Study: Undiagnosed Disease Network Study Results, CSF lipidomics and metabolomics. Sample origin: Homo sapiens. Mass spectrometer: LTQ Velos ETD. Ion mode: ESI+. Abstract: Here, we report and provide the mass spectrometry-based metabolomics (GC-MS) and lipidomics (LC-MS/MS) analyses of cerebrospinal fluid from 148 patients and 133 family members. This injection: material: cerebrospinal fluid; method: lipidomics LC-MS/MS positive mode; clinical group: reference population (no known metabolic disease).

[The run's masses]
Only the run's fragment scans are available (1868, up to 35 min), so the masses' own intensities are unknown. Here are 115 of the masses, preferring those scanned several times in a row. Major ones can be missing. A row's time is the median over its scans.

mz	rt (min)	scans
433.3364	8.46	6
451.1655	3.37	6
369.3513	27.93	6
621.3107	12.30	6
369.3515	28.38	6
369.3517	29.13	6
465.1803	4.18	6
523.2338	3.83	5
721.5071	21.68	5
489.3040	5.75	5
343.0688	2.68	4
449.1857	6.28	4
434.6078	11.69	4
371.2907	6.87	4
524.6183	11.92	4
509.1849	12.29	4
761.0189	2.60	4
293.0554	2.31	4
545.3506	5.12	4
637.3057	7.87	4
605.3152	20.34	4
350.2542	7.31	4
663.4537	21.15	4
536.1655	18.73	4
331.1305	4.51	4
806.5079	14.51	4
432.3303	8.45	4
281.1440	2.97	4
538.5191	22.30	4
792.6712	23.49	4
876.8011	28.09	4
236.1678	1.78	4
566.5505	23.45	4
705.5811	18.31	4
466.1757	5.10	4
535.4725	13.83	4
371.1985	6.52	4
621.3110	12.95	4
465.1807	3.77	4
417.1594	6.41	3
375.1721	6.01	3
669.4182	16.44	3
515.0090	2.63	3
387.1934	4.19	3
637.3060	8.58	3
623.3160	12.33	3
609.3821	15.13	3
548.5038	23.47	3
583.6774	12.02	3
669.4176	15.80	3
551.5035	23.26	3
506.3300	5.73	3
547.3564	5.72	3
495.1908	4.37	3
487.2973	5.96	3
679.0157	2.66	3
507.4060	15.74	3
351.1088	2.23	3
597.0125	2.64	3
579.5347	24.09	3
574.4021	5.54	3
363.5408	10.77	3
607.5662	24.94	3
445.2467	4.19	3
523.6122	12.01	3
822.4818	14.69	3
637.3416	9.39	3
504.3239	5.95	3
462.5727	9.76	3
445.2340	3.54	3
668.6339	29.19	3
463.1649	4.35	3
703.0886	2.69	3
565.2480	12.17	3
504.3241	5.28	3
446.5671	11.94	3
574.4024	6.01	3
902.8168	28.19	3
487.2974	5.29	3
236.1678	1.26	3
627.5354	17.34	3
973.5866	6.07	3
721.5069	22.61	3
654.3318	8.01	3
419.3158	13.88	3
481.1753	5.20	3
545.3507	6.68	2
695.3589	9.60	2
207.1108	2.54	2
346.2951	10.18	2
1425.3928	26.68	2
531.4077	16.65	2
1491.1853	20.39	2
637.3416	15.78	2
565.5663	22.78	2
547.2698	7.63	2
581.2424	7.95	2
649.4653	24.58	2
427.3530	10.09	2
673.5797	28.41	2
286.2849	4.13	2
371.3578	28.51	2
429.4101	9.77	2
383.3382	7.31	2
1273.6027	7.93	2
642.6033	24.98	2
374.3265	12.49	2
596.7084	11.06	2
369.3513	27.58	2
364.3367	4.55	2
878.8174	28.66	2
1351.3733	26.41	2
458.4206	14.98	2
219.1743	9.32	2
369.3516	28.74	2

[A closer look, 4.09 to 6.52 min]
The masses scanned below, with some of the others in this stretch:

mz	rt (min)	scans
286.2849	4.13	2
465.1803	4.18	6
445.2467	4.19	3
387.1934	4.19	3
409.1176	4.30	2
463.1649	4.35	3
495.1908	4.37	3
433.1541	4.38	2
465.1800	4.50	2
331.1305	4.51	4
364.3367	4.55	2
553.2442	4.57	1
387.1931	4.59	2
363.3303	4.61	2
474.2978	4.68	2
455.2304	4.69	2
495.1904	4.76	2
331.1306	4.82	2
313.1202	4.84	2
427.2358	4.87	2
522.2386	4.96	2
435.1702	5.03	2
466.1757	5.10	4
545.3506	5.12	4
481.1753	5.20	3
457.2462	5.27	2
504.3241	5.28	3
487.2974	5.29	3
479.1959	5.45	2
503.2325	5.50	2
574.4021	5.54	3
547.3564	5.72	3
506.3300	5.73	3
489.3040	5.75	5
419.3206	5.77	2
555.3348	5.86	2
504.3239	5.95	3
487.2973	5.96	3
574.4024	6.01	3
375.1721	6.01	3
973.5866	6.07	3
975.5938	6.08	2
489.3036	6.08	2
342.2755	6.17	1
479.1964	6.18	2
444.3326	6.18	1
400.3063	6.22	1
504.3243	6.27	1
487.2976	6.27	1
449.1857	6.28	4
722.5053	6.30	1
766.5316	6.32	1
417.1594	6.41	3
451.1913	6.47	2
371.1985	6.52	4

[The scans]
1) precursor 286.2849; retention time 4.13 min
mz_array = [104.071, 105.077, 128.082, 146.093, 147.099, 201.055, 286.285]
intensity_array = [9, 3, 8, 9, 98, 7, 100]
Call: No confident match or formula.

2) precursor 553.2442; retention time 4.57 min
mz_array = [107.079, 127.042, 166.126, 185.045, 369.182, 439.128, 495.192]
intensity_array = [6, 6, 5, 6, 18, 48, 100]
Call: Tentative formulas, best first: C32H33N4O5+, score 0.09.

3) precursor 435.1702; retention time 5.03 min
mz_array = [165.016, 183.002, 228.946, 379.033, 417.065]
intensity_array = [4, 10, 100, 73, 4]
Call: C19H33O7P2+; most likely C19H32O7P2 as [M+H]+. No structure assigned. (p = 0.88). Class: Benzene and substituted derivatives. A better scan would help confirm this.
Candidates for C19H32O7P2 [M+H]+, with the chance of each:
CC(C)(C)c1ccc(OP2OCC(CO)(COP(O)O)CO2)c(C(C)(C)C)c1 (in silico) (0.16)
something else (0.84)

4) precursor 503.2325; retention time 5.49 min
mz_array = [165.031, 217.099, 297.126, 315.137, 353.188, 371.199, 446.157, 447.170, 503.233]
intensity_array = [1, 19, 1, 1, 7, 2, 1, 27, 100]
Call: Losses from the precursor: C4H8 to 447.170. Tentative formulas, best first: C24H41O7P2+, score 0.78. If right, neutral C24H40O7P2, [M+H]+. Under C24H41O7P2+: fragments: 447.170 C20H33O7P2+, 353.188 C19H30O4P+, 217.099 C10H18O3P+.

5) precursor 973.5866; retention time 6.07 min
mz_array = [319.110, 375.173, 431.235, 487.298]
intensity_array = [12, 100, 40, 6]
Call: Best ion formula, uncertain: C58H87O8P2+. (p = 0.83).
Peak formulas, by exact mass:
m/z 319.110 C17H20O4P+
m/z 375.173 C21H28O4P+
m/z 431.235 C25H36O4P+
m/z 487.298 C29H44O4P+

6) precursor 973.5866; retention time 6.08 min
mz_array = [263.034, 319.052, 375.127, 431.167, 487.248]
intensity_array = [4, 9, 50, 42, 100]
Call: Best ion formula, uncertain: C58H87O8P2+. A better scan would help confirm this. (p = 0.82).
Peak formulas, by exact mass:
m/z 319.052 C19H12O3P+
m/z 375.127 C20H25O3P2+
m/z 487.248 C31H35O5+

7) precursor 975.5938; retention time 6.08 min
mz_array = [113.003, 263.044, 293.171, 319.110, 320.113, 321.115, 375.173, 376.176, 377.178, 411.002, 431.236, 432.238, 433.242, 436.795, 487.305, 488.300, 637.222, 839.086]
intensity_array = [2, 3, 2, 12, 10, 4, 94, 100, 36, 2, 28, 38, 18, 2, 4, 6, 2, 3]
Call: Best ion formula, uncertain: C58H87O8P2+. What was isolated is the M+2 isotope of that ion.

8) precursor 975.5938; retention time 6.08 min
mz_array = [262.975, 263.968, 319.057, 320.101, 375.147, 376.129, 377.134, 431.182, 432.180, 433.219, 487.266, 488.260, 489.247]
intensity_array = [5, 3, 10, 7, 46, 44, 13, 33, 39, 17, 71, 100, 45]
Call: Best ion formula, uncertain: C58H87O8P2+. What was isolated is the M+2 isotope of that ion. (p = 0.75)

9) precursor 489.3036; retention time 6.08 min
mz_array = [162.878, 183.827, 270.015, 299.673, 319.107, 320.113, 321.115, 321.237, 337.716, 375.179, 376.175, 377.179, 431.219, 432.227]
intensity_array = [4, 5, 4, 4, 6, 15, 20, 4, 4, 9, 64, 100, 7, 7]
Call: Best ion formula, uncertain: C29H44O4P+. What was isolated is the M+2 isotope of that ion.

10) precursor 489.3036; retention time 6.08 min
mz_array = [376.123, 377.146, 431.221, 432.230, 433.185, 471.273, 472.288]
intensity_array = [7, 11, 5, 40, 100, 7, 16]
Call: Best ion formula, uncertain: C29H44O4P+. What was isolated is the M+2 isotope of that ion.

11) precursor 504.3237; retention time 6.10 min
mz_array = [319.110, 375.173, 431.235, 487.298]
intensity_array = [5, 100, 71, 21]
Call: Best ion formula, uncertain: C29H47NO4P+. (p = 0.59).
Candidates for C29H43O4P [M+NH4]+, with the chance of each:
CC(C)(C)c1cc2c(c(C(C)(C)C)c1)OP(=O)(O)Oc1c(cc(C(C)(C)C)cc1C(C)(C)C)C2 (0.47)
something else (0.53)
Peak formulas, by exact mass:
m/z 319.110 C17H20O4P+
m/z 375.173 C21H28O4P+
m/z 431.235 C25H36O4P+
m/z 487.298 C29H44O4P+

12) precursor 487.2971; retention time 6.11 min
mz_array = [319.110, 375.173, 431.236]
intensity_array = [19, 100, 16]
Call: [M+H]+ of C29H43O4P; best candidate, uncertain: CC(C)(C)c1cc2c(c(C(C)(C)C)c1)OP(=O)(O)Oc1c(cc(C(C)(C)C)cc1C(C)(C)C)C2. (p = 0.54). Class: Organic phosphoric acids and derivatives.
Candidates for C29H43O4P [M+H]+, with the chance of each:
CC(C)(C)c1cc2c(c(C(C)(C)C)c1)OP(=O)(O)Oc1c(cc(C(C)(C)C)cc1C(C)(C)C)C2 (0.54)
CC(C)(C)c1ccc2c(C(C)(C)C)c1Cc1c(C(C)(C)C)ccc(c1C(C)(C)C)OP(=O)(O)O2 (0.04)
COP1(=O)Oc2c(cc(C(C)(C)C)cc2C(C)(C)C)-c2cc(C(C)(C)C)cc(C(C)(C)C)c2O1 (0.04)
CC(C)(C)c1cc2c(c(C(C)(C)C)c1)Cc1c(cc(C(C)(C)C)cc1C(C)(C)C)OP(=O)(O)O2 (0.04)
something else (0.34)
Peak formulas, by exact mass:
m/z 319.110 C17H20O4P+
m/z 375.173 C21H28O4P+
m/z 431.236 C25H36O4P+

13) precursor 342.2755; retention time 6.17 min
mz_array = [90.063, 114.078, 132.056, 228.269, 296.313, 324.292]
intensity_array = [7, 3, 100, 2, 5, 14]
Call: C18H36N3O3+; most likely C18H35N3O3 as [M+H]+. No structure assigned. A better scan would help confirm this. (p = 0.84).
Candidates for C18H35N3O3 [M+H]+, with the chance of each:
2-[methyl-(N-tetradecanoylcarbamimidoyl)amino]acetic acid, CCCCCCCCCCCCCC(=O)N=C(N)N(C)CC(=O)O (0.18)
something else (0.82)
Peak formulas, by exact mass:
m/z 132.056 C7H6N3+

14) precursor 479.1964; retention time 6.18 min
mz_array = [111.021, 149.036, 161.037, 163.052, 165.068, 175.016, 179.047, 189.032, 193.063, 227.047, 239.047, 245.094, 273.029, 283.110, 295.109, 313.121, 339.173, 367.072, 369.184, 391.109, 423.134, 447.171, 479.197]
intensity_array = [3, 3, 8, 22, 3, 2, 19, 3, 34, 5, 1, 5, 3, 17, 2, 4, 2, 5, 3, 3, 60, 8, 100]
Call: Best ion formula, uncertain: C21H37O8P2+. (p = 0.58).
Peak formulas, by exact mass:
m/z 111.021 C2H8O3P+
m/z 149.036 C5H10O3P+
m/z 161.037 C6H10O3P+
m/z 163.052 C6H12O3P+
m/z 165.068 C6H14O3P+
m/z 179.047 C6H12O4P+
m/z 189.032 C7H10O4P+
m/z 193.063 C7H14O4P+
m/z 227.047 C10H12O4P+
m/z 245.094 C11H18O4P+
m/z 273.029 C7H15O7P2+
m/z 283.110 C14H20O4P+
m/z 313.121 C15H22O5P+
m/z 367.072 C13H21O8P2+
m/z 369.184 C19H30O5P+
m/z 391.109 C16H25O7P2+
m/z 423.134 C17H29O8P2+
m/z 447.171 C20H33O7P2+
m/z 479.197 precursor

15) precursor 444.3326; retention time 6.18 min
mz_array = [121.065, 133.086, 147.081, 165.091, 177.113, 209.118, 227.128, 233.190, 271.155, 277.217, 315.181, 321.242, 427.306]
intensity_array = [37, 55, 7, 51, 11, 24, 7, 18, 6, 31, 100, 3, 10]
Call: Likely CC(C)(C)CC(C)(C)c1ccc(OCCOCCOCCOCCOCCO)cc1 (C24H42O6, [M+NH4]+). (p = 0.71). Class: Benzene and substituted derivatives.
Candidates for C24H42O6 [M+NH4]+, with the chance of each:
CC(C)(C)CC(C)(C)c1ccc(OCCOCCOCCOCCOCCO)cc1 (0.71)
CCCCCC(C)(C)c1ccc(OCCOCCOCCOCCOCCO)cc1 (0.04)
something else (0.25)
Peak formulas, by exact mass:
m/z 121.065 C8H9O+
m/z 147.081 C10H11O+
m/z 165.091 C10H13O2+
m/z 209.118 C12H17O3+
m/z 227.128 C12H19O4+
m/z 233.190 C16H25O+
m/z 271.155 C14H23O5+
m/z 315.181 C16H27O6+
m/z 427.306 C24H43O6+

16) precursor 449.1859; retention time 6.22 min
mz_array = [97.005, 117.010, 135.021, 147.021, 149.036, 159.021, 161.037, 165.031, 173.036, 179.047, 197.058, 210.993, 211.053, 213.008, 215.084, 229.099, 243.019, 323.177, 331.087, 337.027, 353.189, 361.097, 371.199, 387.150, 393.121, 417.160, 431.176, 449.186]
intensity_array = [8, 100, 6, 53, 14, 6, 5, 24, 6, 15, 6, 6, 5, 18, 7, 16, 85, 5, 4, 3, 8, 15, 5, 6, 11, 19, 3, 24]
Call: Best ion formula, uncertain: C20H35O7P2+. (p = 0.58).
Peak formulas, by exact mass:
m/z 97.005 CH6O3P+
m/z 135.021 C4H8O3P+
m/z 147.021 C5H8O3P+
m/z 149.036 C5H10O3P+
m/z 159.021 C6H8O3P+
m/z 161.037 C6H10O3P+
m/z 165.031 C5H10O4P+
m/z 173.036 C7H10O3P+
m/z 179.047 C6H12O4P+
m/z 210.993 C5H9O5P2+
m/z 211.053 C10H12O3P+
m/z 213.008 C5H11O5P2+
m/z 215.084 C10H16O3P+
m/z 229.099 C11H18O3P+
m/z 243.019 C6H13O6P2+
m/z 323.177 C18H28O3P+
m/z 353.189 C19H30O4P+
m/z 361.097 C15H23O6P2+
m/z 387.150 C18H29O5P2+
m/z 417.160 C19H31O6P2+
m/z 449.186 precursor

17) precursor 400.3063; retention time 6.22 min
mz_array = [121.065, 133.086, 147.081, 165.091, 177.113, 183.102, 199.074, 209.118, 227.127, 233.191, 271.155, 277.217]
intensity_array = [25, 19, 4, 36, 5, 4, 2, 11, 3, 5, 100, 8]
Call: [M+NH4]+ of C22H38O5; best candidate, uncertain: Triton X-45(n=4), CC(C)(C)CC(C)(C)c1ccc(OCCOCCOCCOCCO)cc1. (p = 0.64).
Candidates for C22H38O5 [M+NH4]+, with the chance of each:
Triton X-45(n=4), CC(C)(C)CC(C)(C)c1ccc(OCCOCCOCCOCCO)cc1 (0.64)
CCCCCC(C)(C)c1ccc(OCCOCCOCCOCCO)cc1 (0.04)
something else (0.32)
Peak formulas, by exact mass:
m/z 121.065 C8H9O+
m/z 165.091 C10H13O2+
m/z 209.118 C12H17O3+
m/z 271.155 C14H23O5+

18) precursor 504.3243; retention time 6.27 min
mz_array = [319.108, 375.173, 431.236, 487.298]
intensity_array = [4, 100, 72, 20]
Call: Best ion formula, uncertain: C29H47NO4P+. (p = 0.59).
Candidates for C29H43O4P [M+NH4]+, with the chance of each:
CC(C)(C)c1cc2c(c(C(C)(C)C)c1)OP(=O)(O)Oc1c(cc(C(C)(C)C)cc1C(C)(C)C)C2 (0.47)
something else (0.53)
Peak formulas, by exact mass:
m/z 375.173 C21H28O4P+
m/z 431.236 C25H36O4P+
m/z 487.298 C29H44O4P+

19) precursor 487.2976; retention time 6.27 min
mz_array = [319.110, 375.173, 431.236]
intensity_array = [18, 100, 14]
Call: [M+H]+ of C29H43O4P; best candidate, uncertain: CC(C)(C)c1cc2c(c(C(C)(C)C)c1)OP(=O)(O)Oc1c(cc(C(C)(C)C)cc1C(C)(C)C)C2. (p = 0.54). Class: Organic phosphoric acids and derivatives.
Candidates for C29H43O4P [M+H]+, with the chance of each:
CC(C)(C)c1cc2c(c(C(C)(C)C)c1)OP(=O)(O)Oc1c(cc(C(C)(C)C)cc1C(C)(C)C)C2 (0.54)
CC(C)(C)c1ccc2c(C(C)(C)C)c1Cc1c(C(C)(C)C)ccc(c1C(C)(C)C)OP(=O)(O)O2 (0.04)
COP1(=O)Oc2c(cc(C(C)(C)C)cc2C(C)(C)C)-c2cc(C(C)(C)C)cc(C(C)(C)C)c2O1 (0.04)
CC(C)(C)c1cc2c(c(C(C)(C)C)c1)Cc1c(cc(C(C)(C)C)cc1C(C)(C)C)OP(=O)(O)O2 (0.04)
something else (0.34)
Peak formulas, by exact mass:
m/z 319.110 C17H20O4P+
m/z 375.173 C21H28O4P+
m/z 431.236 C25H36O4P+

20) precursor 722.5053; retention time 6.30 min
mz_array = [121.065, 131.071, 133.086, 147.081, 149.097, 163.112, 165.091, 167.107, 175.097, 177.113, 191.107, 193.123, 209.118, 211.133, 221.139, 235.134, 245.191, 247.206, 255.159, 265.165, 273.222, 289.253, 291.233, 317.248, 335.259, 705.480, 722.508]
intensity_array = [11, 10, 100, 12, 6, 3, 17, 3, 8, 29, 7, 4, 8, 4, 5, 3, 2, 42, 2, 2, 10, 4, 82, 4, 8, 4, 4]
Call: [M+NH4]+ of C37H68O12; a weak lead is CCCCCCCCCc1ccc(OCCOCCOCCOCCOCCOCCOCCOCCOCCOCCOCCO)cc1 or something close to it. (p = 0.53). Class: Phenol ethers.
Candidates for C37H68O12 [M+NH4]+, with the chance of each:
CCCCCCCCCc1ccc(OCCOCCOCCOCCOCCOCCOCCOCCOCCOCCOCCO)cc1 (0.39)
CCCCCCC(C)(C)c1ccc(OCCOCCOCCOCCOCCOCCOCCOCCOCCOCCOCCO)cc1 (0.05)
CCC(C)CCC(CC)c1ccc(OCCOCCOCCOCCOCCOCCOCCOCCOCCOCCOCCO)cc1 (0.05)
CCCCCC(C)(CC)c1ccc(OCCOCCOCCOCCOCCOCCOCCOCCOCCOCCOCCO)cc1 (0.04)
something else (0.47)
Peak formulas, by exact mass:
m/z 121.065 C8H9O+
m/z 131.071 C6H11O3+
m/z 133.086 C6H13O3+
m/z 147.081 C10H11O+
m/z 149.097 C10H13O+
m/z 165.091 C10H13O2+
m/z 175.097 C8H15O4+
m/z 177.113 C8H17O4+
m/z 191.107 C12H15O2+
m/z 193.123 C12H17O2+
m/z 209.118 C12H17O3+
m/z 221.139 C10H21O5+
m/z 247.206 C17H27O+
m/z 273.222 C19H29O+
m/z 289.253 C20H33O+
m/z 291.233 C19H31O2+
m/z 317.248 C21H33O2+
m/z 335.259 C21H35O3+
m/z 722.508 precursor

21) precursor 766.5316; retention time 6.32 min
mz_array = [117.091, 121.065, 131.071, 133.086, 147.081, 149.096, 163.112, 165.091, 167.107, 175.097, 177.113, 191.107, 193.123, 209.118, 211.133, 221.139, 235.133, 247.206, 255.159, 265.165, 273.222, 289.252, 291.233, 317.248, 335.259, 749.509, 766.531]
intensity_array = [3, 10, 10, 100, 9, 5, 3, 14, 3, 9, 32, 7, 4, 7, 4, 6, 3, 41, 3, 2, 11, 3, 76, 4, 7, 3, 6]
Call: [M+NH4]+ of C39H72O13; a weak lead is CCCCCCCCCc1ccc(OCCOCCOCCOCCOCCOCCOCCOCCOCCOCCOCCOCCO)cc1 or something close to it. (p = 0.53). Class: Phenol ethers.
Candidates for C39H72O13 [M+NH4]+, with the chance of each:
CCCCCCCCCc1ccc(OCCOCCOCCOCCOCCOCCOCCOCCOCCOCCOCCOCCO)cc1 (0.36)
CCC(C)CCC(CC)c1ccc(OCCOCCOCCOCCOCCOCCOCCOCCOCCOCCOCCOCCO)cc1 (0.04)
CCCCCCC(C)(C)c1ccc(OCCOCCOCCOCCOCCOCCOCCOCCOCCOCCOCCOCCO)cc1 (0.03)
something else (0.57)
Peak formulas, by exact mass:
m/z 121.065 C8H9O+
m/z 131.071 C6H11O3+
m/z 133.086 C6H13O3+
m/z 147.081 C10H11O+
m/z 149.096 C10H13O+
m/z 165.091 C10H13O2+
m/z 175.097 C8H15O4+
m/z 177.113 C8H17O4+
m/z 191.107 C12H15O2+
m/z 193.123 C12H17O2+
m/z 209.118 C12H17O3+
m/z 211.133 C12H19O3+
m/z 221.139 C10H21O5+
m/z 247.206 C17H27O+
m/z 273.222 C19H29O+
m/z 291.233 C19H31O2+
m/z 317.248 C21H33O2+
m/z 335.259 C21H35O3+
m/z 766.531 precursor

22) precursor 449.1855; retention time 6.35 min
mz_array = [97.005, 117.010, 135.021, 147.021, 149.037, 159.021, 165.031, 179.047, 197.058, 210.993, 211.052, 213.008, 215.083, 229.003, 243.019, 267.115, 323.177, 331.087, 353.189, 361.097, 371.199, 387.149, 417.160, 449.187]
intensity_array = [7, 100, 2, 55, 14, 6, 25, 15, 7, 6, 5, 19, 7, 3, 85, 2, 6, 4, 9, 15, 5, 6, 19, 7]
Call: Best ion formula, uncertain: C20H35O7P2+. (p = 0.58).
Peak formulas, by exact mass:
m/z 97.005 CH6O3P+
m/z 147.021 C5H8O3P+
m/z 149.037 C5H10O3P+
m/z 159.021 C6H8O3P+
m/z 165.031 C5H10O4P+
m/z 179.047 C6H12O4P+
m/z 210.993 C5H9O5P2+
m/z 211.052 C10H12O3P+
m/z 213.008 C5H11O5P2+
m/z 215.083 C10H16O3P+
m/z 243.019 C6H13O6P2+
m/z 323.177 C18H28O3P+
m/z 331.087 C14H21O5P2+
m/z 353.189 C19H30O4P+
m/z 361.097 C15H23O6P2+
m/z 387.149 C18H29O5P2+
m/z 417.160 C19H31O6P2+
m/z 449.187 precursor

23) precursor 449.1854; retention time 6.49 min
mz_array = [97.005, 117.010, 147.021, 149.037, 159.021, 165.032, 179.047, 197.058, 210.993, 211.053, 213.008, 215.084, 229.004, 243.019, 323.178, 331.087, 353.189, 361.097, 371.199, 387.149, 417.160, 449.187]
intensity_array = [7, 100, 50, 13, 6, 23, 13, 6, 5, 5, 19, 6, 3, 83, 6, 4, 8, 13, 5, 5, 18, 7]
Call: Best ion formula, uncertain: C20H35O7P2+. (p = 0.58).
Peak formulas, by exact mass:
m/z 97.005 CH6O3P+
m/z 147.021 C5H8O3P+
m/z 149.037 C5H10O3P+
m/z 159.021 C6H8O3P+
m/z 165.032 C5H10O4P+
m/z 179.047 C6H12O4P+
m/z 210.993 C5H9O5P2+
m/z 211.053 C10H12O3P+
m/z 213.008 C5H11O5P2+
m/z 215.084 C10H16O3P+
m/z 243.019 C6H13O6P2+
m/z 323.178 C18H28O3P+
m/z 331.087 C14H21O5P2+
m/z 353.189 C19H30O4P+
m/z 361.097 C15H23O6P2+
m/z 387.149 C18H29O5P2+
m/z 417.160 C19H31O6P2+
m/z 449.187 precursor

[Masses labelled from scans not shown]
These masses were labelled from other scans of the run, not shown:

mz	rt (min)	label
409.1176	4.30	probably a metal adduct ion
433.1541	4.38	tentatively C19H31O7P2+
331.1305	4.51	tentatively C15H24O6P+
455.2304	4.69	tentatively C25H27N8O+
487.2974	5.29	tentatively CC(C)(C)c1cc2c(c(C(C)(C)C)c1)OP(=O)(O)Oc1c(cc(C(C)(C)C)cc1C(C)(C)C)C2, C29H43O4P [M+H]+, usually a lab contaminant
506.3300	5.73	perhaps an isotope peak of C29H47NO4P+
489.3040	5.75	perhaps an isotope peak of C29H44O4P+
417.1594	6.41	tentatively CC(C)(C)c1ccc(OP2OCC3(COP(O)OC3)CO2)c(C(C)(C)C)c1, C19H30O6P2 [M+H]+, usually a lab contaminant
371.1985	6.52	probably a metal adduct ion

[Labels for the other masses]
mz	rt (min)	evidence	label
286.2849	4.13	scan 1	no label
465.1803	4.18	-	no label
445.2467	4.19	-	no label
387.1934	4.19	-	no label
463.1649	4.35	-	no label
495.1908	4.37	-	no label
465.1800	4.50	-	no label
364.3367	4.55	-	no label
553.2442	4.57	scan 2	no label
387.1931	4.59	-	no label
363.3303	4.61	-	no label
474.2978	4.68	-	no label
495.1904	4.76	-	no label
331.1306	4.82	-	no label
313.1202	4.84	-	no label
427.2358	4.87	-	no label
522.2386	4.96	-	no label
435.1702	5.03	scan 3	probably C19H32O7P2 [M+H]+
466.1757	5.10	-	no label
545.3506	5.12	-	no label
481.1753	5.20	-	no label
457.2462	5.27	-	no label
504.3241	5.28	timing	probably [M+NH4]+ of the molecule that gives 487.2974 (C29H43O4P), usually a lab contaminant
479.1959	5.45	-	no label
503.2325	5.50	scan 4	no label
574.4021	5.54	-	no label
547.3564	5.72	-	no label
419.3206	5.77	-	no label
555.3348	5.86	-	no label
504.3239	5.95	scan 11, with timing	probably [M+NH4]+ of the molecule that gives 487.2973 (C29H43O4P), usually a lab contaminant
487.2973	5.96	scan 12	tentatively CC(C)(C)c1cc2c(c(C(C)(C)C)c1)OP(=O)(O)Oc1c(cc(C(C)(C)C)cc1C(C)(C)C)C2, C29H43O4P [M+H]+, usually a lab contaminant
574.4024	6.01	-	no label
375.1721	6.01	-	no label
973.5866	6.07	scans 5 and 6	tentatively C58H87O8P2+
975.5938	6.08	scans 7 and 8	perhaps an isotope peak of C58H87O8P2+
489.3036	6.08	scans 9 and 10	perhaps an isotope peak of C29H44O4P+
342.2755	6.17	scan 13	probably C18H35N3O3 [M+H]+
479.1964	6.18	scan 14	tentatively C21H37O8P2+
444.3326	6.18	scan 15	likely CC(C)(C)CC(C)(C)c1ccc(OCCOCCOCCOCCOCCO)cc1, C24H42O6 [M+NH4]+, usually a lab contaminant
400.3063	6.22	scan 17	tentatively Triton X-45(n=4), C22H38O5 [M+NH4]+, usually a lab contaminant
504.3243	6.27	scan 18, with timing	probably [M+NH4]+ of the molecule that gives 487.2976 (C29H43O4P), usually a lab contaminant
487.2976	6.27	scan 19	tentatively CC(C)(C)c1cc2c(c(C(C)(C)C)c1)OP(=O)(O)Oc1c(cc(C(C)(C)C)cc1C(C)(C)C)C2, C29H43O4P [M+H]+, usually a lab contaminant
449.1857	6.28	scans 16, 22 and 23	tentatively C20H35O7P2+
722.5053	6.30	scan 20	tentatively CCCCCCCCCc1ccc(OCCOCCOCCOCCOCCOCCOCCOCCOCCOCCOCCO)cc1 or an isomer, C37H68O12 [M+NH4]+, usually a lab contaminant
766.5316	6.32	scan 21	tentatively CCCCCCCCCc1ccc(OCCOCCOCCOCCOCCOCCOCCOCCOCCOCCOCCOCCO)cc1 or an isomer, C39H72O13 [M+NH4]+, usually a lab contaminant
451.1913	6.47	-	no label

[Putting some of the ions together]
- At 5.29 min, 2 masses probably come from one molecule, tentatively CC(C)(C)c1cc2c(c(C(C)(C)C)c1)OP(=O)(O)Oc1c(cc(C(C)(C)C)cc1C(C)(C)C)C2 (C29H43O4P), usually a lab contaminant: 487.2974 [M+H]+ and 504.3241 [M+NH4]+.
- At 5.96 min, 2 masses probably come from one molecule, tentatively CC(C)(C)c1cc2c(c(C(C)(C)C)c1)OP(=O)(O)Oc1c(cc(C(C)(C)C)cc1C(C)(C)C)C2 (C29H43O4P), usually a lab contaminant: 487.2973 [M+H]+ and 504.3239 [M+NH4]+.
- At 6.27 min, 2 masses probably come from one molecule, tentatively CC(C)(C)c1cc2c(c(C(C)(C)C)c1)OP(=O)(O)Oc1c(cc(C(C)(C)C)cc1C(C)(C)C)C2 (C29H43O4P), usually a lab contaminant: 487.2976 [M+H]+ and 504.3243 [M+NH4]+.